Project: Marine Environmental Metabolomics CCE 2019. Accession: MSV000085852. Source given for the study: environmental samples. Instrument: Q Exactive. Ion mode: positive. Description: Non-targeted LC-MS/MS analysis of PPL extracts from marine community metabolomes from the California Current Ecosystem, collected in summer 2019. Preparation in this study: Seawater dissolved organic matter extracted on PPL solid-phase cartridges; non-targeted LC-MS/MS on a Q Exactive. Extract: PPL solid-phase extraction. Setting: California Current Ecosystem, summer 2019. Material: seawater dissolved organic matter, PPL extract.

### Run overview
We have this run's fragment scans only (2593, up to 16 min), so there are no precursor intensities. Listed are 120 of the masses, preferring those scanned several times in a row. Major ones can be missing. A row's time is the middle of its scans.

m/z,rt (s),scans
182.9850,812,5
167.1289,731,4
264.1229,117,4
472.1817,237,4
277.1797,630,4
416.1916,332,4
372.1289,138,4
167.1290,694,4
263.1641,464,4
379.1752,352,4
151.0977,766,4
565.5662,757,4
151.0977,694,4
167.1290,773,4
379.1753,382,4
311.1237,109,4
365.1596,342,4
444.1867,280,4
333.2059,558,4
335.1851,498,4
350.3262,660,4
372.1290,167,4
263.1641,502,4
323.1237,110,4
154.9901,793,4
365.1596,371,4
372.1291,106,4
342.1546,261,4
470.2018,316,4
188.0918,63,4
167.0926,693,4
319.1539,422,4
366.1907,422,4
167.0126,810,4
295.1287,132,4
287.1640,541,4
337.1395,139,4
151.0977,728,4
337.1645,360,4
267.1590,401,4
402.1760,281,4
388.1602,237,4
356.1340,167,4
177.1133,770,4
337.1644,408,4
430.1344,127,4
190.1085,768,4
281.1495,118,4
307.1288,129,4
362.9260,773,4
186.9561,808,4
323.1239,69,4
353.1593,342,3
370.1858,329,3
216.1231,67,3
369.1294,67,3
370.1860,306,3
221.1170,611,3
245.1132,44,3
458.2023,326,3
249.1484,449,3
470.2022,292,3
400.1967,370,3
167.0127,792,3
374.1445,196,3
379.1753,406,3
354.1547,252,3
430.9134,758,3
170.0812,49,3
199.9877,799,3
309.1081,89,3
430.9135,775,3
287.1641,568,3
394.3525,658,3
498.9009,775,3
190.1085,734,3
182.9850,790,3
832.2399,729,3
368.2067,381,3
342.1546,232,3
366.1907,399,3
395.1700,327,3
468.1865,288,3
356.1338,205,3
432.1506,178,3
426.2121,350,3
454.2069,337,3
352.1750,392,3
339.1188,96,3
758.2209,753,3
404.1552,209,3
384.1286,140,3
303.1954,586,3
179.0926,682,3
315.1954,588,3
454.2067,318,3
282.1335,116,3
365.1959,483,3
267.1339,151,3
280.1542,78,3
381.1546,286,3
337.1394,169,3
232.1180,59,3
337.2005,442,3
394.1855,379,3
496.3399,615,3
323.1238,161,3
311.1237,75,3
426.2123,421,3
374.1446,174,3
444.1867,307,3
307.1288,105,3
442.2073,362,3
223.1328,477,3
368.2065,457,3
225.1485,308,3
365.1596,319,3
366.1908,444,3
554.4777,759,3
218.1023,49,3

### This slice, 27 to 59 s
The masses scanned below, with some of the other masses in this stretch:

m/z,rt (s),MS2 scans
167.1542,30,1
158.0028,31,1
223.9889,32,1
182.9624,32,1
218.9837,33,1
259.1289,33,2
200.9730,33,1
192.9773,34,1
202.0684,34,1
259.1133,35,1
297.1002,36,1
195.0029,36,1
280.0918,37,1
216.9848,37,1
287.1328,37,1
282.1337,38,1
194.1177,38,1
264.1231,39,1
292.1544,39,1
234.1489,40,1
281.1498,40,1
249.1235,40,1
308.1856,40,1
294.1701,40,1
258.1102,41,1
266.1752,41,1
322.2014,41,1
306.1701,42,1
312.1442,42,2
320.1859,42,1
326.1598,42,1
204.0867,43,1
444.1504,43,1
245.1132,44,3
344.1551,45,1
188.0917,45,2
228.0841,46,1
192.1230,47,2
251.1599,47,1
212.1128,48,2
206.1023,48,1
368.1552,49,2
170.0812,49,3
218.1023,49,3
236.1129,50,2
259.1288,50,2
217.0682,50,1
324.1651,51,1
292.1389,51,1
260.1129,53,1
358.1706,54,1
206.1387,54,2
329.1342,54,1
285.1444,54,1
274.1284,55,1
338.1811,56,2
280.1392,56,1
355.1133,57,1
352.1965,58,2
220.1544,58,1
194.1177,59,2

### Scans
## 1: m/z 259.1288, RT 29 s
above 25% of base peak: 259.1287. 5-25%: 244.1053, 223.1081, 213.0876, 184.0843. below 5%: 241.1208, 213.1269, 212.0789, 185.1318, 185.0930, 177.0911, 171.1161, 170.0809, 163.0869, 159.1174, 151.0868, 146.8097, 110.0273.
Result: Ion C11H19N2O5+, likely [M+H]+ of C11H18N2O5; structure open.
Chance of each structure for C11H18N2O5 [M+H]+:
  aplysiapalythine C, CN=C1CC(O)(CO)CC(NCC(=O)O)=C1OC: 29%
  COC1=C(NC=C(O)CO)CC(O)(CO)CC1=N (in silico): 6%
  not listed: 65%
Peak formulas, by exact mass:
  151.0868: C8H11N2O+ (loss of C3H8O4)
  163.0869: C9H11N2O+
  170.0809: C8H12NO3+ (loss of C3H7NO2)
  184.0843: C8H12N2O3+•
  185.0930: C8H13N2O3+ (loss of C3H6O2)
  213.0876: C9H13N2O4+ (loss of C2H6O)
  223.1081: C11H15N2O3+ (loss of 2 H2O)
  244.1053: C10H16N2O5+•
  259.1287: C11H19N2O5+ (precursor)

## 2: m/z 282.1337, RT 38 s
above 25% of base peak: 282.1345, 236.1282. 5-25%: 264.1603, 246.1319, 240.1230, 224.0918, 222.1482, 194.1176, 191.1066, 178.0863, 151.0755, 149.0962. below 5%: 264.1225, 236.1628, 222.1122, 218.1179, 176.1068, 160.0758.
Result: Ion C14H20NO5+, likely [M+H]+ of C14H19NO5; structure open. Class: Carboxylic acids and derivatives.
Chance of each structure for C14H19NO5 [M+H]+:
  CC(=O)C=CC=C(C)C1CNC(C(=O)O)C1CC(=O)O (in silico): 22%
  not listed: 78%
Peak formulas, by exact mass:
  149.0962: C10H13O+ (loss of C4H7NO4)
  151.0755: C9H11O2+ (loss of C5H9NO3)
  160.0758: C10H10NO+ (loss of C4H10O4)
  176.1068: C11H14NO+ (loss of C3H6O4)
  178.0863: C10H12NO2+ (loss of C4H8O3)
  191.1066: C12H15O2+ (loss of C2H5NO3)
  194.1176: C11H16NO2+ (loss of C3H4O3)
  218.1179: C13H16NO2+ (loss of CH2O2 + H2O)
  222.1122: C12H16NO3+ (loss of C2H4O2)
  224.0918: C11H14NO4+ (loss of C3H6O)
  236.1282: C13H18NO3+ (loss of CH2O2)
  240.1230: C12H18NO4+ (loss of C2H2O)
  282.1345: C14H20NO5+ (precursor)

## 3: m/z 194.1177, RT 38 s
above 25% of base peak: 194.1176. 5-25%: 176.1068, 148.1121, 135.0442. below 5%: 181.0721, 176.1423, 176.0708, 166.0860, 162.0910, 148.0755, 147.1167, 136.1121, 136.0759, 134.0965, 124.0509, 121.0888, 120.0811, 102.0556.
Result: Composition C11H16NO2+; not identified further.
Peak formulas, by exact mass:
  102.0556: C4H8NO2+ (loss of C7H8)
  120.0811: C8H10N+ (loss of C3H6O2)
  134.0965: C9H12N+ (loss of C2H4O2)
  135.0442: C8H7O2+ (loss of C3H9N)
  136.0759: C8H10NO+ (loss of C3H6O)
  136.1121: C9H14N+ (loss of C2H2O2)
  148.0755: C9H10NO+ (loss of C2H6O)
  148.1121: C10H14N+ (loss of CH2O2)
  162.0910: C10H12NO+ (loss of CH4O)
  166.0860: C9H12NO2+ (loss of C2H4)
  176.1068: C11H14NO+ (loss of H2O)
  194.1176: C11H16NO2+ (precursor)

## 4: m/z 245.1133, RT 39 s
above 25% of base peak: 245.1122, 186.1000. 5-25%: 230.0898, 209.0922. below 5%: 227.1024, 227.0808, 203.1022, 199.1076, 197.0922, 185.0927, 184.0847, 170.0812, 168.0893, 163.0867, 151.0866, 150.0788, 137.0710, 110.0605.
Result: [M+H]+ of palythine (C10H16N2O5); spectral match. COC1C(=N)CC(O)(CO)CC1=NCC(=O)O.
Peak formulas, by exact mass:
  110.0605: C6H8NO+ (loss of C4H9NO4)
  137.0710: C7H9N2O+ (loss of C3H8O4)
  151.0866: C8H11N2O+ (loss of C2H6O4)
  163.0867: C9H11N2O+
  170.0812: C8H12NO3+ (loss of C2H5NO2)
  185.0927: C8H13N2O3+ (*N=C1CC(O)(CO)CC(=N)C1OC)
  197.0922: C9H13N2O3+ (loss of CH4O2)
  199.1076: C9H15N2O3+ (loss of CH2O2)
  209.0922: C10H13N2O3+ (loss of 2 H2O)
  227.1024: C10H15N2O4+ (loss of H2O)
  230.0898: C9H14N2O5+•
  245.1122: C10H17N2O5+ (precursor)

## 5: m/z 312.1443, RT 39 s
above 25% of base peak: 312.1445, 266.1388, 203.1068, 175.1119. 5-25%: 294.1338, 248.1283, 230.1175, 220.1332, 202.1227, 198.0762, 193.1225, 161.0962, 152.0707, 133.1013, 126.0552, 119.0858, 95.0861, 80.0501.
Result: Ion C15H22NO6+, likely [M+H]+ of C15H21NO6; structure open.
Chance of each structure for C15H21NO6 [M+H]+:
  Domoic acid, CC(=CC=CC(C)C(=O)O)C1CNC(C(=O)O)C1CC(=O)O: 11%
  not listed: 89%
Peak formulas, by exact mass:
  80.0501: C5H6N+
  95.0861: C7H11+
  119.0858: C9H11+ (loss of C6H11NO6)
  126.0552: C6H8NO2+ (loss of C9H14O4)
  152.0707: C8H10NO2+ (loss of C7H12O4)
  161.0962: C11H13O+ (loss of C4H9NO5)
  175.1119: C12H15O+ (loss of C3H7NO5)
  193.1225: C12H17O2+ (loss of C3H5NO4)
  198.0762: C9H12NO4+ (loss of C6H10O2)
  202.1227: C13H16NO+ (loss of C2H6O5)
  203.1068: C13H15O2+ (loss of C2H7NO4)
  220.1332: C13H18NO2+ (loss of C2H4O4)
  230.1175: C14H16NO2+
  248.1283: C14H18NO3+ (loss of CH2O2 + H2O)
  266.1388: C14H20NO4+ (loss of CH2O2)
  294.1338: C15H20NO5+ (loss of H2O)
  312.1445: C15H22NO6+ (precursor)

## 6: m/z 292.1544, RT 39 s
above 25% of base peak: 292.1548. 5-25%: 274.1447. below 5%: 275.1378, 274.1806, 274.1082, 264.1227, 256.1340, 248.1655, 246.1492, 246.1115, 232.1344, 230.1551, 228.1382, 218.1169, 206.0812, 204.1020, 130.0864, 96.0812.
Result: Composition C16H22NO4+; not identified further.
Peak formulas, by exact mass:
  96.0812: C6H10N+ (loss of C10H12O4)
  130.0864: C6H12NO2+ (loss of C10H10O2)
  204.1020: C12H14NO2+ (loss of C4H8O2)
  206.0812: C11H12NO3+ (loss of C5H10O)
  228.1382: C15H18NO+ (loss of CH2O2 + H2O)
  230.1551: C15H20NO+ (loss of CH2O3)
  232.1344: C14H18NO2+ (loss of C2H4O2)
  246.1492: C15H20NO2+ (loss of CH2O2)
  248.1655: C15H22NO2+ (loss of CO2)
  256.1340: C16H18NO2+ (loss of 2 H2O)
  274.1447: C16H20NO3+ (loss of H2O)
  292.1548: C16H22NO4+ (precursor)

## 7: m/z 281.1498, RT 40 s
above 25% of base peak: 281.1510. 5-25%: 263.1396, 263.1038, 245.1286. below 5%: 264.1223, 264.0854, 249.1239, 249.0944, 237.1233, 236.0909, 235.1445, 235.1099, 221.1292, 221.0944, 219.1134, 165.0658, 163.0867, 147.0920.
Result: Composition C14H21N2O4+; not identified further.
Chance of each structure for C14H20N2O4 [M+H]+:
  NCCCC(NC(Cc1ccccc1)C(=O)O)C(=O)O: 15%
  2,5-bis(propylamino)terephthalic acid, CCCNc1cc(C(=O)O)c(NCCC)cc1C(=O)O: 9%
  not listed: 76%
Peak formulas, by exact mass:
  147.0920: C9H11N2+ (loss of C5H10O4)
  163.0867: C9H11N2O+ (loss of C5H10O3)
  165.0658: C8H9N2O2+ (loss of C6H12O2)
  219.1134: C12H15N2O2+ (loss of C2H6O2)
  221.1292: C12H17N2O2+ (loss of C2H4O2)
  235.1445: C13H19N2O2+ (loss of CH2O2)
  237.1233: C12H17N2O3+ (loss of C2H4O)
  245.1286: C14H17N2O2+ (loss of 2 H2O)
  249.1239: C13H17N2O3+ (loss of CH4O)
  263.1396: C14H19N2O3+ (loss of H2O)
  281.1510: C14H21N2O4+ (precursor)

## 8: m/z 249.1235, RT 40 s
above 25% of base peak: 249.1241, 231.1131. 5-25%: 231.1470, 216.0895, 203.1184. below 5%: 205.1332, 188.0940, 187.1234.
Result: Ion C13H17N2O3+, likely [M+H]+ of C13H16N2O3; structure open.
Chance of each structure for C13H16N2O3 [M+H]+:
  Cc1c(N)c(O)c2c(C)c3n(c2c1O)CCC3O: 5%
  Cc1c(CO)c2c(n1C)C(=O)C=C(N(C)C)C2=O: 5%
  CC1=C(N2CC2)C(=O)C(CCO)=C(N2CC2)C1=O: 3%
  not listed: 87%
Peak formulas, by exact mass:
  203.1184: C12H15N2O+ (loss of CH2O2)
  231.1131: C13H15N2O2+ (loss of H2O)
  249.1241: C13H17N2O3+ (precursor)

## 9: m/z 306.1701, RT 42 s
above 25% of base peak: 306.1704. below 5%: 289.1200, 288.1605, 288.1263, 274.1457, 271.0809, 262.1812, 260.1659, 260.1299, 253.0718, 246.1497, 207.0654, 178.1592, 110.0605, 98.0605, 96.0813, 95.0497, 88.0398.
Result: Composition C17H24NO4+; not identified further.
Peak formulas, by exact mass:
  88.0398: C3H6NO2+
  95.0497: C6H7O+
  96.0813: C6H10N+
  98.0605: C5H8NO+
  110.0605: C6H8NO+ (loss of C11H16O3)
  178.1592: C12H20N+ (loss of C5H4O4)
  207.0654: C11H11O4+ (loss of C6H13N)
  246.1497: C15H20NO2+ (loss of C2H4O2)
  260.1659: C16H22NO2+ (loss of CH2O2)
  262.1812: C16H24NO2+ (loss of CO2)
  288.1605: C17H22NO3+ (loss of H2O)
  306.1704: C17H24NO4+ (precursor)

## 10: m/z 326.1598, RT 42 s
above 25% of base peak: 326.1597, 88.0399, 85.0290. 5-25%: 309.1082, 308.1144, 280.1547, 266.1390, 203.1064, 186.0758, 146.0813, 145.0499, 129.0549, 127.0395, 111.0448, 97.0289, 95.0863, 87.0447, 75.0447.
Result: Composition C16H24NO6+; not identified further.
Peak formulas, by exact mass:
  75.0447: C3H7O2+
  85.0290: C4H5O2+
  87.0447: C4H7O2+
  88.0399: C3H6NO2+
  95.0863: C7H11+
  97.0289: C5H5O2+
  111.0448: C6H7O2+
  127.0395: C6H7O3+ (loss of C10H17NO3)
  129.0549: C6H9O3+ (loss of C10H15NO3)
  145.0499: C6H9O4+ (loss of C10H15NO2)
  146.0813: C6H12NO3+ (loss of C10H12O3)
  186.0758: C8H12NO4+ (loss of C8H12O2)
  203.1064: C13H15O2+ (loss of C3H9NO4)
  266.1390: C14H20NO4+ (loss of C2H4O2)
  280.1547: C15H22NO4+ (loss of CH2O2)
  326.1597: C16H24NO6+ (precursor)

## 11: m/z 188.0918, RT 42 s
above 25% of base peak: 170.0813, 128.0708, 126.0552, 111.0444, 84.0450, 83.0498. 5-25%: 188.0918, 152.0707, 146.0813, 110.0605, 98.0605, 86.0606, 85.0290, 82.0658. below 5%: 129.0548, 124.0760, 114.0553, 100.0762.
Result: Composition C8H14NO4+; not identified further. Class: Organooxygen compounds.
Peak formulas, by exact mass:
  82.0658: C5H8N+ (loss of C3H6O4)
  83.0498: C5H7O+ (loss of C3H7NO3)
  84.0450: C4H6NO+ (loss of C4H8O3)
  85.0290: C4H5O2+ (loss of C4H9NO2)
  86.0606: C4H8NO+ (loss of C4H6O3)
  98.0605: C5H8NO+ (loss of C3H6O3)
  100.0762: C5H10NO+ (loss of C3H4O3)
  110.0605: C6H8NO+ (loss of C2H6O3)
  111.0444: C6H7O2+ (loss of C2H7NO2)
  126.0552: C6H8NO2+ (loss of C2H6O2)
  128.0708: C6H10NO2+ (loss of C2H4O2)
  129.0548: C6H9O3+ (loss of C2H5NO)
  146.0813: C6H12NO3+ (loss of C2H2O)
  152.0707: C8H10NO2+ (loss of 2 H2O)
  170.0813: C8H12NO3+ (loss of H2O)
  188.0918: C8H14NO4+ (precursor)

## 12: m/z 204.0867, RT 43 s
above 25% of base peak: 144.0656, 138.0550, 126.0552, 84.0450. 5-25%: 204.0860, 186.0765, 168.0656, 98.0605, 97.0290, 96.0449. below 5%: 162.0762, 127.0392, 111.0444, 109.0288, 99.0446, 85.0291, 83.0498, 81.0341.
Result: Composition C8H14NO5+; not identified further. Class: Organooxygen compounds. May be an in-source fragment.
Peak formulas, by exact mass:
  84.0450: C4H6NO+ (loss of C4H8O4)
  96.0449: C5H6NO+ (loss of C3H8O4)
  97.0290: C5H5O2+ (loss of C3H9NO3)
  98.0605: C5H8NO+ (loss of C3H6O4)
  109.0288: C6H5O2+
  126.0552: C6H8NO2+ (loss of C2H6O3)
  127.0392: C6H7O3+ (loss of C2H7NO2)
  138.0550: C7H8NO2+
  144.0656: C6H10NO3+ (loss of C2H4O2)
  168.0656: C8H10NO3+ (loss of 2 H2O)
  186.0765: C8H12NO4+ (loss of H2O)
  204.0860: C8H14NO5+ (precursor)

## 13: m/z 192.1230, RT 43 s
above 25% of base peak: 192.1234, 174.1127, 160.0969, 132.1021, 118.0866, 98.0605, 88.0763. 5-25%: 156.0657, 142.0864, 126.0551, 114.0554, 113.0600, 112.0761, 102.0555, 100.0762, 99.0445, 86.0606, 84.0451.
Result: Ion C8H18NO4+, likely [M+H]+ of C8H17NO4; structure open.
Peak formulas, by exact mass:
  84.0451: C4H6NO+
  86.0606: C4H8NO+ (loss of C4H10O3)
  88.0763: C4H10NO+ (loss of C4H8O3)
  98.0605: C5H8NO+
  99.0445: C5H7O2+
  100.0762: C5H10NO+ (loss of C3H8O3)
  102.0555: C4H8NO2+ (loss of C4H10O2)
  112.0761: C6H10NO+
  113.0600: C6H9O2+
  114.0554: C5H8NO2+
  118.0866: C5H12NO2+ (loss of C3H6O2)
  126.0551: C6H8NO2+
  132.1021: C6H14NO2+ (loss of C2H4O2)
  142.0864: C7H12NO2+
  160.0969: C7H14NO3+ (loss of CH4O)
  174.1127: C8H16NO3+ (loss of H2O)
  192.1234: C8H18NO4+ (precursor)

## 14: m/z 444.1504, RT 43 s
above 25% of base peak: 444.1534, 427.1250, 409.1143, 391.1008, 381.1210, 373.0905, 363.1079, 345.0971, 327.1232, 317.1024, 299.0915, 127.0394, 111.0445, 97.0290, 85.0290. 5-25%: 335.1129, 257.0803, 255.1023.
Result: Ion C19H26NO11+, likely [M+NH4]+ of C19H22O11; structure open.
Peak formulas, by exact mass:
  85.0290: C4H5O2+
  97.0290: C5H5O2+
  111.0445: C6H7O2+
  127.0394: C6H7O3+
  255.1023: C16H15O3+
  299.0915: C17H15O5+
  317.1024: C17H17O6+
  335.1129: C17H19O7+ (loss of C2H7NO4)
  345.0971: C18H17O7+
  363.1079: C18H19O8+
  409.1143: C19H21O10+ (loss of H2O + NH3)
  427.1250: C19H23O11+ (loss of NH3)
  444.1534: C19H26NO11+ (precursor)

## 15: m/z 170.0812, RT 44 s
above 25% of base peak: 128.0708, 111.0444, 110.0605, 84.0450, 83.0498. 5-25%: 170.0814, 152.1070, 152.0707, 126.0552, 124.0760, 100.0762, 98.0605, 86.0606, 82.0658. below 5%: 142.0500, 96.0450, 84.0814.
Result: Composition C8H12NO3+; not identified further.
Peak formulas, by exact mass:
  82.0658: C5H8N+ (loss of C3H4O3)
  83.0498: C5H7O+ (loss of C3H5NO2)
  84.0450: C4H6NO+ (loss of C4H6O2)
  86.0606: C4H8NO+ (loss of C4H4O2)
  98.0605: C5H8NO+ (loss of C3H4O2)
  100.0762: C5H10NO+ (loss of C3H2O2)
  110.0605: C6H8NO+ (loss of C2H4O2)
  111.0444: C6H7O2+ (loss of C2H5NO)
  124.0760: C7H10NO+ (loss of CH2O2)
  126.0552: C6H8NO2+ (loss of C2H4O)
  128.0708: C6H10NO2+ (loss of C2H2O)
  152.0707: C8H10NO2+ (loss of H2O)
  170.0814: C8H12NO3+ (precursor)

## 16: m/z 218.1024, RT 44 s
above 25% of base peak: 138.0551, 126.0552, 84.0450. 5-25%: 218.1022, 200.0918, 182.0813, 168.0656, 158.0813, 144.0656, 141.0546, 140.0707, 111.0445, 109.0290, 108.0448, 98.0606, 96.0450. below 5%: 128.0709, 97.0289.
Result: Composition C9H16NO5+; not identified further.
Peak formulas, by exact mass:
  84.0450: C4H6NO+ (loss of C5H10O4)
  96.0450: C5H6NO+ (loss of C4H10O4)
  97.0289: C5H5O2+ (loss of C4H11NO3)
  98.0606: C5H8NO+ (loss of C4H8O4)
  108.0448: C6H6NO+
  109.0290: C6H5O2+
  111.0445: C6H7O2+ (loss of C3H9NO3)
  126.0552: C6H8NO2+ (loss of C3H8O3)
  128.0709: C6H10NO2+ (loss of C3H6O3)
  138.0551: C7H8NO2+
  140.0707: C7H10NO2+ (loss of C2H6O3)
  141.0546: C7H9O3+ (loss of C2H7NO2)
  144.0656: C6H10NO3+ (loss of C3H6O2)
  158.0813: C7H12NO3+ (loss of C2H4O2)
  168.0656: C8H10NO3+
  182.0813: C9H12NO3+ (loss of 2 H2O)
  200.0918: C9H14NO4+ (loss of H2O)
  218.1022: C9H16NO5+ (precursor)

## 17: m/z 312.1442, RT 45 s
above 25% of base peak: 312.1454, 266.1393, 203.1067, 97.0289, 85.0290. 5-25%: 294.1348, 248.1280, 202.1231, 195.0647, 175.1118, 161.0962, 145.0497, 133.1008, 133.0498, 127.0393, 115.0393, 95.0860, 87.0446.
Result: Ion C15H22NO6+, likely [M+H]+ of C15H21NO6; structure open.
Chance of each structure for C15H21NO6 [M+H]+:
  Domoic acid, CC(=CC=CC(C)C(=O)O)C1CNC(C(=O)O)C1CC(=O)O: 25%
  not listed: 75%
Peak formulas, by exact mass:
  85.0290: C4H5O2+
  87.0446: C4H7O2+
  95.0860: C7H11+
  97.0289: C5H5O2+
  115.0393: C5H7O3+ (loss of C10H15NO3)
  127.0393: C6H7O3+ (loss of C9H15NO3)
  133.0498: C5H9O4+ (loss of C10H13NO2)
  145.0497: C6H9O4+ (loss of C9H13NO2)
  161.0962: C11H13O+ (loss of C4H9NO5)
  175.1118: C12H15O+ (loss of C3H7NO5)
  202.1231: C13H16NO+ (loss of C2H6O5)
  203.1067: C13H15O2+ (loss of C2H7NO4)
  248.1280: C14H18NO3+ (loss of CH2O2 + H2O)
  266.1393: C14H20NO4+ (loss of CH2O2)
  294.1348: C15H20NO5+ (loss of H2O)
  312.1454: C15H22NO6+ (precursor)

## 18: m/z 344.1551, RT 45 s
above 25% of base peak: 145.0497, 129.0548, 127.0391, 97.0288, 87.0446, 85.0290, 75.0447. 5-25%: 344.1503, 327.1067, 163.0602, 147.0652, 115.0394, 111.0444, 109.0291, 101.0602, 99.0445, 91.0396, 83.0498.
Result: Ion C12H26NO10+, likely [M+NH4]+ of C12H22O10; structure open.
Peak formulas, by exact mass:
  75.0447: C3H7O2+
  83.0498: C5H7O+
  85.0290: C4H5O2+
  87.0446: C4H7O2+
  91.0396: C3H7O3+
  97.0288: C5H5O2+
  99.0445: C5H7O2+
  101.0602: C5H9O2+
  109.0291: C6H5O2+
  111.0444: C6H7O2+
  115.0394: C5H7O3+
  127.0391: C6H7O3+
  129.0548: C6H9O3+
  145.0497: C6H9O4+
  147.0652: C6H11O4+ (loss of C6H15NO6)
  163.0602: C6H11O5+ (loss of C6H15NO5)

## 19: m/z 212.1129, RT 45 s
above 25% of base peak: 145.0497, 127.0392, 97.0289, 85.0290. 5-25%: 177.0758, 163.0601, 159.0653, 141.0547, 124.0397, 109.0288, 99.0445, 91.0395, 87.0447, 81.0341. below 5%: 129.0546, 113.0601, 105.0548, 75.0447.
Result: Ion C7H18NO6+, likely [M+NH4]+ of C7H14O6; structure open. Class: Organooxygen compounds.
Chance of each structure for C7H14O6 [M+NH4]+:
  Methyl beta-galactoside, COC1OC(CO)C(O)C(O)C1O: 50%
  1-(5-hydroxy-4-methoxy-1,3-dioxan-2-yl)ethane-1,2-diol, COC1OC(C(O)CO)OCC1O: 11%
  not listed: 39%
Peak formulas, by exact mass:
  75.0447: C3H7O2+ (loss of C4H11NO4)
  81.0341: C5H5O+
  85.0290: C4H5O2+
  87.0447: C4H7O2+
  91.0395: C3H7O3+ (loss of C4H11NO3)
  97.0289: C5H5O2+
  99.0445: C5H7O2+
  109.0288: C6H5O2+
  113.0601: C6H9O2+
  127.0392: C6H7O3+
  141.0547: C7H9O3+
  145.0497: C6H9O4+
  159.0653: C7H11O4+ (loss of 2 H2O + NH3)
  163.0601: C6H11O5+
  177.0758: C7H13O5+ (loss of H2O + NH3)

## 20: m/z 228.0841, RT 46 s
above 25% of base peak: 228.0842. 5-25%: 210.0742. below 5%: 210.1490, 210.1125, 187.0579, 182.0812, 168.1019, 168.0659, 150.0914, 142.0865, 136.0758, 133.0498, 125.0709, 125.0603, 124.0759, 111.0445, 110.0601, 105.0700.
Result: Ion C8H15NNaO5+, likely [M+Na]+ of C8H15NO5; structure open.
Chance of each structure for C8H15NO5 [M+Na]+:
  2-(Acetylamino)-2,6-Dideoxy-Alpha-Galactopyranose, CC(=O)NC1C(O)OC(C)C(O)C1O: 39%
  4-acetamido-4,6-dideoxy-galactose, CC(=O)NC1C(C)OC(O)C(O)C1O: 4%
  3-acetamido-3,6-dideoxy-glucose, CC(=O)NC1C(O)C(C)OC(O)C1O: 3%
  1-Deoxy-N-acetylglucosamine, CC(=O)NC1COC(CO)C(O)C1O: 3%
  not listed: 51%
Peak formulas, by exact mass:
  105.0700: C8H9+
  110.0601: C6H8NO+
  111.0445: C6H7O2+
  124.0759: C7H10NO+
  125.0603: C7H9O2+
  133.0498: C5H9O4+ (loss of C3H6NNaO)
  136.0758: C8H10NO+
  142.0865: C7H12NO2+ (loss of CH3NaO3)
  168.0659: C8H10NO3+
  187.0579: C6H12NaO5+ (loss of C2H3N)
  210.0742: C8H13NNaO4+ (loss of H2O)
  228.0842: C8H15NNaO5+ (precursor)

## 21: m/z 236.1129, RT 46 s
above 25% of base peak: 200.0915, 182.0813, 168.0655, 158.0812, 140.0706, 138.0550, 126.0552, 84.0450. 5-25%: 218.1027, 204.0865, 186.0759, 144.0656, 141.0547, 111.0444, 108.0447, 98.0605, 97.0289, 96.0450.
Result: Likely Methyl 2-acetamido-2-deoxy-glucopyranoside, COC1OC(CO)C(O)C(O)C1NC(C)=O or a close isomer (C9H17NO6, [M+H]+). Class: Organooxygen compounds.
Peak formulas, by exact mass:
  84.0450: C4H6NO+ (loss of C5H12O5)
  96.0450: C5H6NO+
  97.0289: C5H5O2+
  98.0605: C5H8NO+ (loss of C4H10O5)
  108.0447: C6H6NO+
  111.0444: C6H7O2+
  126.0552: C6H8NO2+
  138.0550: C7H8NO2+
  140.0706: C7H10NO2+
  141.0547: C7H9O3+
  144.0656: C6H10NO3+ (loss of C3H8O3)
  158.0812: C7H12NO3+ (loss of C2H6O3)
  168.0655: C8H10NO3+
  182.0813: C9H12NO3+ (loss of 3 H2O)
  186.0759: C8H12NO4+
  200.0915: C9H14NO4+ (loss of 2 H2O)
  204.0865: C8H14NO5+ (loss of CH4O)
  218.1027: C9H16NO5+ (loss of H2O)

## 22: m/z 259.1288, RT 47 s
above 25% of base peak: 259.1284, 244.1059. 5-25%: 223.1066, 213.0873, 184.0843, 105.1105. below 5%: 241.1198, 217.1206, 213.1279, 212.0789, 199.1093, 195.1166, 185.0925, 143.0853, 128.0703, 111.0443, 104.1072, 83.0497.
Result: Ion C11H19N2O5+, likely [M+H]+ of C11H18N2O5; structure open. Class: Carboxylic acids and derivatives.
Peak formulas, by exact mass:
  83.0497: C5H7O+ (loss of C6H12N2O4)
  104.1072: C5H14NO+ (loss of C6H5NO4)
  111.0443: C6H7O2+ (loss of C5H12N2O3)
  128.0703: C6H10NO2+ (loss of C5H9NO3)
  184.0843: C8H12N2O3+•
  185.0925: C8H13N2O3+ (loss of C3H6O2)
  199.1093: C9H15N2O3+ (loss of C2H4O2)
  212.0789: C9H12N2O4+•
  213.0873: C9H13N2O4+ (loss of C2H6O)
  241.1198: C11H17N2O4+ (loss of H2O)
  244.1059: C10H16N2O5+•
  259.1284: C11H19N2O5+ (precursor)

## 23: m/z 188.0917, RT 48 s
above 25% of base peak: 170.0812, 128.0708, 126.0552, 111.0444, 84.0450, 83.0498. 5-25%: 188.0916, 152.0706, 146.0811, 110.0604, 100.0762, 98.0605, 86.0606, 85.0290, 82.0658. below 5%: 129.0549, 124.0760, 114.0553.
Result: Composition C8H14NO4+; not identified further. Class: Organooxygen compounds.
Peak formulas, by exact mass:
  82.0658: C5H8N+ (loss of C3H6O4)
  83.0498: C5H7O+ (loss of C3H7NO3)
  84.0450: C4H6NO+ (loss of C4H8O3)
  85.0290: C4H5O2+ (loss of C4H9NO2)
  86.0606: C4H8NO+ (loss of C4H6O3)
  98.0605: C5H8NO+ (loss of C3H6O3)
  100.0762: C5H10NO+ (loss of C3H4O3)
  110.0604: C6H8NO+ (loss of C2H6O3)
  111.0444: C6H7O2+ (loss of C2H7NO2)
  126.0552: C6H8NO2+ (loss of C2H6O2)
  128.0708: C6H10NO2+ (loss of C2H4O2)
  146.0811: C6H12NO3+ (loss of C2H2O)
  152.0706: C8H10NO2+ (loss of 2 H2O)
  170.0812: C8H12NO3+ (loss of H2O)
  188.0916: C8H14NO4+ (precursor)

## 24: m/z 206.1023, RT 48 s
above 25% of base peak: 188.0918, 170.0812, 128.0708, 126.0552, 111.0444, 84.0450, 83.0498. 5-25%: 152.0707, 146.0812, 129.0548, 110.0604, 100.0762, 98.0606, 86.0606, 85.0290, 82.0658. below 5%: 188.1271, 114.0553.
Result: Elutes with scan 20, and the two masses fit one molecule, C8H15NO5, as [M+Na]+ there and [M+H]+ here. That would make the ion C8H16NO5+.
Peak formulas, by exact mass:
  82.0658: C5H8N+ (loss of C3H8O5)
  83.0498: C5H7O+ (loss of C3H9NO4)
  84.0450: C4H6NO+ (loss of C4H10O4)
  85.0290: C4H5O2+ (loss of C4H11NO3)
  86.0606: C4H8NO+ (loss of C4H8O4)
  98.0606: C5H8NO+ (loss of C3H8O4)
  100.0762: C5H10NO+ (loss of C3H6O4)
  110.0604: C6H8NO+
  111.0444: C6H7O2+
  114.0553: C5H8NO2+ (loss of C3H8O3)
  126.0552: C6H8NO2+
  128.0708: C6H10NO2+ (loss of C2H6O3)
  129.0548: C6H9O3+ (loss of C2H7NO2)
  146.0812: C6H12NO3+ (loss of C2H4O2)
  152.0707: C8H10NO2+ (loss of 3 H2O)
  170.0812: C8H12NO3+ (loss of 2 H2O)
  188.0918: C8H14NO4+ (loss of H2O)

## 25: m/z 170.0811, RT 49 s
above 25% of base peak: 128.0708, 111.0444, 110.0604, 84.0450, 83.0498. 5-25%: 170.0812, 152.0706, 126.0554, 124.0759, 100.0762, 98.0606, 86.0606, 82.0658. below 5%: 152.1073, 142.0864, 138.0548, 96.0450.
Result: Composition C8H12NO3+; not identified further.
Peak formulas, by exact mass:
  82.0658: C5H8N+ (loss of C3H4O3)
  83.0498: C5H7O+ (loss of C3H5NO2)
  84.0450: C4H6NO+ (loss of C4H6O2)
  86.0606: C4H8NO+ (loss of C4H4O2)
  98.0606: C5H8NO+ (loss of C3H4O2)
  100.0762: C5H10NO+ (loss of C3H2O2)
  110.0604: C6H8NO+ (loss of C2H4O2)
  111.0444: C6H7O2+ (loss of C2H5NO)
  124.0759: C7H10NO+ (loss of CH2O2)
  126.0554: C6H8NO2+ (loss of C2H4O)
  128.0708: C6H10NO2+ (loss of C2H2O)
  152.0706: C8H10NO2+ (loss of H2O)
  170.0812: C8H12NO3+ (precursor)

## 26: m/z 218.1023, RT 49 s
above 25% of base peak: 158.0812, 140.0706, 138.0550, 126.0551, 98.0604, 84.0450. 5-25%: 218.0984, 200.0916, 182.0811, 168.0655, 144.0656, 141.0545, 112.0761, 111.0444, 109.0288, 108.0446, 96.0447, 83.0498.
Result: Elutes with scan 21, and the two masses fit one molecule, C9H17NO6, as [M+H]+ there and [M+H-H2O]+ here. That would make the ion C9H16NO5+.
Peak formulas, by exact mass:
  83.0498: C5H7O+ (loss of C4H9NO4)
  84.0450: C4H6NO+ (loss of C5H10O4)
  96.0447: C5H6NO+ (loss of C4H10O4)
  98.0604: C5H8NO+ (loss of C4H8O4)
  108.0446: C6H6NO+
  109.0288: C6H5O2+
  111.0444: C6H7O2+ (loss of C3H9NO3)
  112.0761: C6H10NO+ (loss of C3H6O4)
  126.0551: C6H8NO2+ (loss of C3H8O3)
  138.0550: C7H8NO2+
  140.0706: C7H10NO2+ (loss of C2H6O3)
  141.0545: C7H9O3+ (loss of C2H7NO2)
  144.0656: C6H10NO3+ (loss of C3H6O2)
  158.0812: C7H12NO3+ (loss of C2H4O2)
  168.0655: C8H10NO3+
  182.0811: C9H12NO3+ (loss of 2 H2O)
  200.0916: C9H14NO4+ (loss of H2O)

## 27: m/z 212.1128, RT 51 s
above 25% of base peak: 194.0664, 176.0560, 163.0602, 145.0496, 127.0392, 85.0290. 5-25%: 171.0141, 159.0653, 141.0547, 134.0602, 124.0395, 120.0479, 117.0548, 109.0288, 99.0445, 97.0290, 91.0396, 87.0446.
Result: Composition C7H18NO6+; not identified further. Class: Organooxygen compounds.
Peak formulas, by exact mass:
  85.0290: C4H5O2+
  87.0446: C4H7O2+
  91.0396: C3H7O3+ (loss of C4H11NO3)
  97.0290: C5H5O2+
  99.0445: C5H7O2+
  109.0288: C6H5O2+
  117.0548: C5H9O3+
  127.0392: C6H7O3+
  141.0547: C7H9O3+
  145.0496: C6H9O4+
  159.0653: C7H11O4+ (loss of 2 H2O + NH3)
  163.0602: C6H11O5+

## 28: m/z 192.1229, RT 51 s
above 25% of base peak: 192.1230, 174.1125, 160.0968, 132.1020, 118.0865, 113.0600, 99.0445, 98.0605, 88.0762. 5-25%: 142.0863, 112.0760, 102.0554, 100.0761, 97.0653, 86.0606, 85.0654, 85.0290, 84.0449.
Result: Ion C8H18NO4+, likely [M+H]+ of C8H17NO4; structure open.
Peak formulas, by exact mass:
  84.0449: C4H6NO+
  85.0290: C4H5O2+
  85.0654: C5H9O+ (loss of C3H9NO3)
  86.0606: C4H8NO+ (loss of C4H10O3)
  88.0762: C4H10NO+ (loss of C4H8O3)
  97.0653: C6H9O+
  98.0605: C5H8NO+
  99.0445: C5H7O2+
  100.0761: C5H10NO+ (loss of C3H8O3)
  102.0554: C4H8NO2+ (loss of C4H10O2)
  112.0760: C6H10NO+
  113.0600: C6H9O2+
  118.0865: C5H12NO2+ (loss of C3H6O2)
  132.1020: C6H14NO2+ (loss of C2H4O2)
  142.0863: C7H12NO2+
  160.0968: C7H14NO3+ (loss of CH4O)
  174.1125: C8H16NO3+ (loss of H2O)
  192.1230: C8H18NO4+ (precursor)

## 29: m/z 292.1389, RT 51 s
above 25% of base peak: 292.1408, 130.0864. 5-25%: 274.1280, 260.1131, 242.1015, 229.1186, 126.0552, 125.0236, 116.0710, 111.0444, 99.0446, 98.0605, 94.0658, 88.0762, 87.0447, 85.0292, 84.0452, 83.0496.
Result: Composition C12H22NO7+; not identified further.
Peak formulas, by exact mass:
  83.0496: C5H7O+
  84.0452: C4H6NO+
  85.0292: C4H5O2+
  87.0447: C4H7O2+
  88.0762: C4H10NO+
  94.0658: C6H8N+ (loss of C6H14O7)
  98.0605: C5H8NO+ (loss of C7H14O6)
  99.0446: C5H7O2+ (loss of C7H15NO5)
  111.0444: C6H7O2+ (loss of C6H15NO5)
  116.0710: C5H10NO2+ (loss of C7H12O5)
  125.0236: C6H5O3+
  126.0552: C6H8NO2+ (loss of C6H14O5)
  130.0864: C6H12NO2+ (loss of C6H10O5)
  260.1131: C11H18NO6+ (loss of CH4O)
  292.1408: C12H22NO7+ (precursor)

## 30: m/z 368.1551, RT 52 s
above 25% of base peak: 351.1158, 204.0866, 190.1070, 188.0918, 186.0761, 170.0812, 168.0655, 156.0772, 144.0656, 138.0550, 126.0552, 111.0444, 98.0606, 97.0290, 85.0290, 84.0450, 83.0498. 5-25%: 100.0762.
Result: Ion C14H26NO10+, likely [M+H]+ of C14H25NO10; structure open.
Peak formulas, by exact mass:
  83.0498: C5H7O+
  84.0450: C4H6NO+
  85.0290: C4H5O2+
  97.0290: C5H5O2+
  98.0606: C5H8NO+
  100.0762: C5H10NO+
  111.0444: C6H7O2+
  126.0552: C6H8NO2+
  138.0550: C7H8NO2+
  144.0656: C6H10NO3+
  168.0655: C8H10NO3+
  170.0812: C8H12NO3+ (loss of C6H14O7)
  186.0761: C8H12NO4+ (loss of C6H14O6)
  188.0918: C8H14NO4+ (loss of C6H12O6)
  190.1070: C8H16NO4+ (loss of C6H10O6)
  204.0866: C8H14NO5+ (loss of C6H12O5)

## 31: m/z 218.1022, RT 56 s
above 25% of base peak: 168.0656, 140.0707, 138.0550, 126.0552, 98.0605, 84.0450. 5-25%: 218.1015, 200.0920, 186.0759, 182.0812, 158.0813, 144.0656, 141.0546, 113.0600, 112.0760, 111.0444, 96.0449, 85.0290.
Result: Comes out with scan 21, and together they fit one molecule, C9H17NO6, as [M+H]+ there and [M+H-H2O]+ here. That would make the ion C9H16NO5+.
Peak formulas, by exact mass:
  84.0450: C4H6NO+ (loss of C5H10O4)
  85.0290: C4H5O2+ (loss of C5H11NO3)
  96.0449: C5H6NO+ (loss of C4H10O4)
  98.0605: C5H8NO+ (loss of C4H8O4)
  111.0444: C6H7O2+ (loss of C3H9NO3)
  112.0760: C6H10NO+ (loss of C3H6O4)
  113.0600: C6H9O2+ (loss of C3H7NO3)
  126.0552: C6H8NO2+ (loss of C3H8O3)
  138.0550: C7H8NO2+
  140.0707: C7H10NO2+ (loss of C2H6O3)
  141.0546: C7H9O3+ (loss of C2H7NO2)
  144.0656: C6H10NO3+ (loss of C3H6O2)
  158.0813: C7H12NO3+ (loss of C2H4O2)
  168.0656: C8H10NO3+
  182.0812: C9H12NO3+ (loss of 2 H2O)
  186.0759: C8H12NO4+ (loss of CH4O)
  200.0920: C9H14NO4+ (loss of H2O)
  218.1015: C9H16NO5+ (precursor)

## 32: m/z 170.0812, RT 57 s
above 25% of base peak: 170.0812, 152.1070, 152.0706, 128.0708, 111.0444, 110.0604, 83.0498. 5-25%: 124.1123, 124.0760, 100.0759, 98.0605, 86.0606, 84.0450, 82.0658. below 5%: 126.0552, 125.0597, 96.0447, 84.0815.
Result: Composition C8H12NO3+; not identified further. May be an in-source fragment.
Peak formulas, by exact mass:
  82.0658: C5H8N+ (loss of C3H4O3)
  83.0498: C5H7O+ (loss of C3H5NO2)
  84.0450: C4H6NO+ (loss of C4H6O2)
  86.0606: C4H8NO+ (loss of C4H4O2)
  98.0605: C5H8NO+ (loss of C3H4O2)
  100.0759: C5H10NO+ (loss of C3H2O2)
  110.0604: C6H8NO+ (loss of C2H4O2)
  111.0444: C6H7O2+ (loss of C2H5NO)
  124.0760: C7H10NO+ (loss of CH2O2)
  125.0597: C7H9O2+ (loss of CH3NO)
  126.0552: C6H8NO2+ (loss of C2H4O)
  128.0708: C6H10NO2+ (loss of C2H2O)
  152.0706: C8H10NO2+ (loss of H2O)
  170.0812: C8H12NO3+ (precursor)

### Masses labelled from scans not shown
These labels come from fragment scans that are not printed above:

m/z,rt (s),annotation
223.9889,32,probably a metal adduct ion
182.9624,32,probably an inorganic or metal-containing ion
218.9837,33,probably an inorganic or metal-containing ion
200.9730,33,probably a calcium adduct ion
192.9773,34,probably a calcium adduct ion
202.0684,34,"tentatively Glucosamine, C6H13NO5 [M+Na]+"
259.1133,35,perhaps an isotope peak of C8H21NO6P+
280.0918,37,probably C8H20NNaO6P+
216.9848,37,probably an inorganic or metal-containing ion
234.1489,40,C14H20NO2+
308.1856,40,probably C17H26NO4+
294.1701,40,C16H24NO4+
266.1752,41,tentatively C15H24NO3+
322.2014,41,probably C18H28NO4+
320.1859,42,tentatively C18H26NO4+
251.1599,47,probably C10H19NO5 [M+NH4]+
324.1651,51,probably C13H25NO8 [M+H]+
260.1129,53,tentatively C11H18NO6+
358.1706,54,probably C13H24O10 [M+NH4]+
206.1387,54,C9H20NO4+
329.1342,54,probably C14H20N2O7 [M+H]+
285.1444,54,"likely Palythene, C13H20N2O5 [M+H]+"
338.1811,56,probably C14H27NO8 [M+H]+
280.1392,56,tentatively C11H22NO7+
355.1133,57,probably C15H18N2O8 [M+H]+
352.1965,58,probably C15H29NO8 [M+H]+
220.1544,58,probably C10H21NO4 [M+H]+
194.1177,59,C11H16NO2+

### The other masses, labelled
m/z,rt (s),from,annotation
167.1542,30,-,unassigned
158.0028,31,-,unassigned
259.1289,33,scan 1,probably C11H18N2O5 [M+H]+
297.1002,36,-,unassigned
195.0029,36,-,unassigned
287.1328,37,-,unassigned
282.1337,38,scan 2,probably C14H19NO5 [M+H]+
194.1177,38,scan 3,C11H16NO2+
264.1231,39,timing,probably [M+H-H2O]+ of the molecule that gives 282.1337 (C14H19NO5)
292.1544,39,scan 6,C16H22NO4+
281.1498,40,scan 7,C14H21N2O4+
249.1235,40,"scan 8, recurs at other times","probably C13H16N2O3 [M+H]+ (perhaps background, or a peak's tail)"
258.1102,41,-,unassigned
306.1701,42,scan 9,C17H24NO4+
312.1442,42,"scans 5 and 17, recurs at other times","probably C15H21NO6 [M+H]+ (perhaps background, or a peak's tail)"
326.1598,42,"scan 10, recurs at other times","C16H24NO6+ (perhaps background, or a peak's tail)"
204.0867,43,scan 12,C8H14NO5+
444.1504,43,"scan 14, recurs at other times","probably C19H22O11 [M+NH4]+ (perhaps background, or a peak's tail)"
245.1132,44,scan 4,"putatively palythine, C10H16N2O5 [M+H]+"
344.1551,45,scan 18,probably C12H22O10 [M+NH4]+
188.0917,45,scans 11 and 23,C8H14NO4+
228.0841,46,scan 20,probably C8H15NO5 [M+Na]+
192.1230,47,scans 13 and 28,probably C8H17NO4 [M+H]+
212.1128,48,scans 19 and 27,probably C7H14O6 [M+NH4]+
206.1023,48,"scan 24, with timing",probably [M+H]+ of the molecule that gives 228.0841 (C8H15NO5)
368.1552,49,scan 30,probably C14H25NO10 [M+H]+
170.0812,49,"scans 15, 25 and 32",C8H12NO3+
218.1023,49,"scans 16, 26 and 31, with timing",probably [M+H-H2O]+ of the molecule that gives 236.1129 (likely Methyl 2-acetamido-2-deoxy-glucopyranoside or an isomer)
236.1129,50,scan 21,"likely Methyl 2-acetamido-2-deoxy-glucopyranoside or an isomer, C9H17NO6 [M+H]+"
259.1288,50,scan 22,probably C11H18N2O5 [M+H]+
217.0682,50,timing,probably [M+Na]+ of the molecule that gives 212.1128 (C7H14O6)
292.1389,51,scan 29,C12H22NO7+
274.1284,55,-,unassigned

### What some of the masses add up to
- At 38 s, 2 masses probably come from one molecule, C14H19NO5: 282.1337 [M+H]+ and 264.1231 [M+H-H2O]+.
- At 46 s, 2 masses probably come from one molecule, C8H15NO5: 228.0841 [M+Na]+ and 206.1023 [M+H]+.
- At 48 s, 2 masses probably come from one molecule, C7H14O6: 212.1128 [M+NH4]+ and 217.0682 [M+Na]+.
- At 50 s, 2 masses probably come from one molecule, likely Methyl 2-acetamido-2-deoxy-glucopyranoside or an isomer (C9H17NO6): 236.1129 [M+H]+ and 218.1023 [M+H-H2O]+.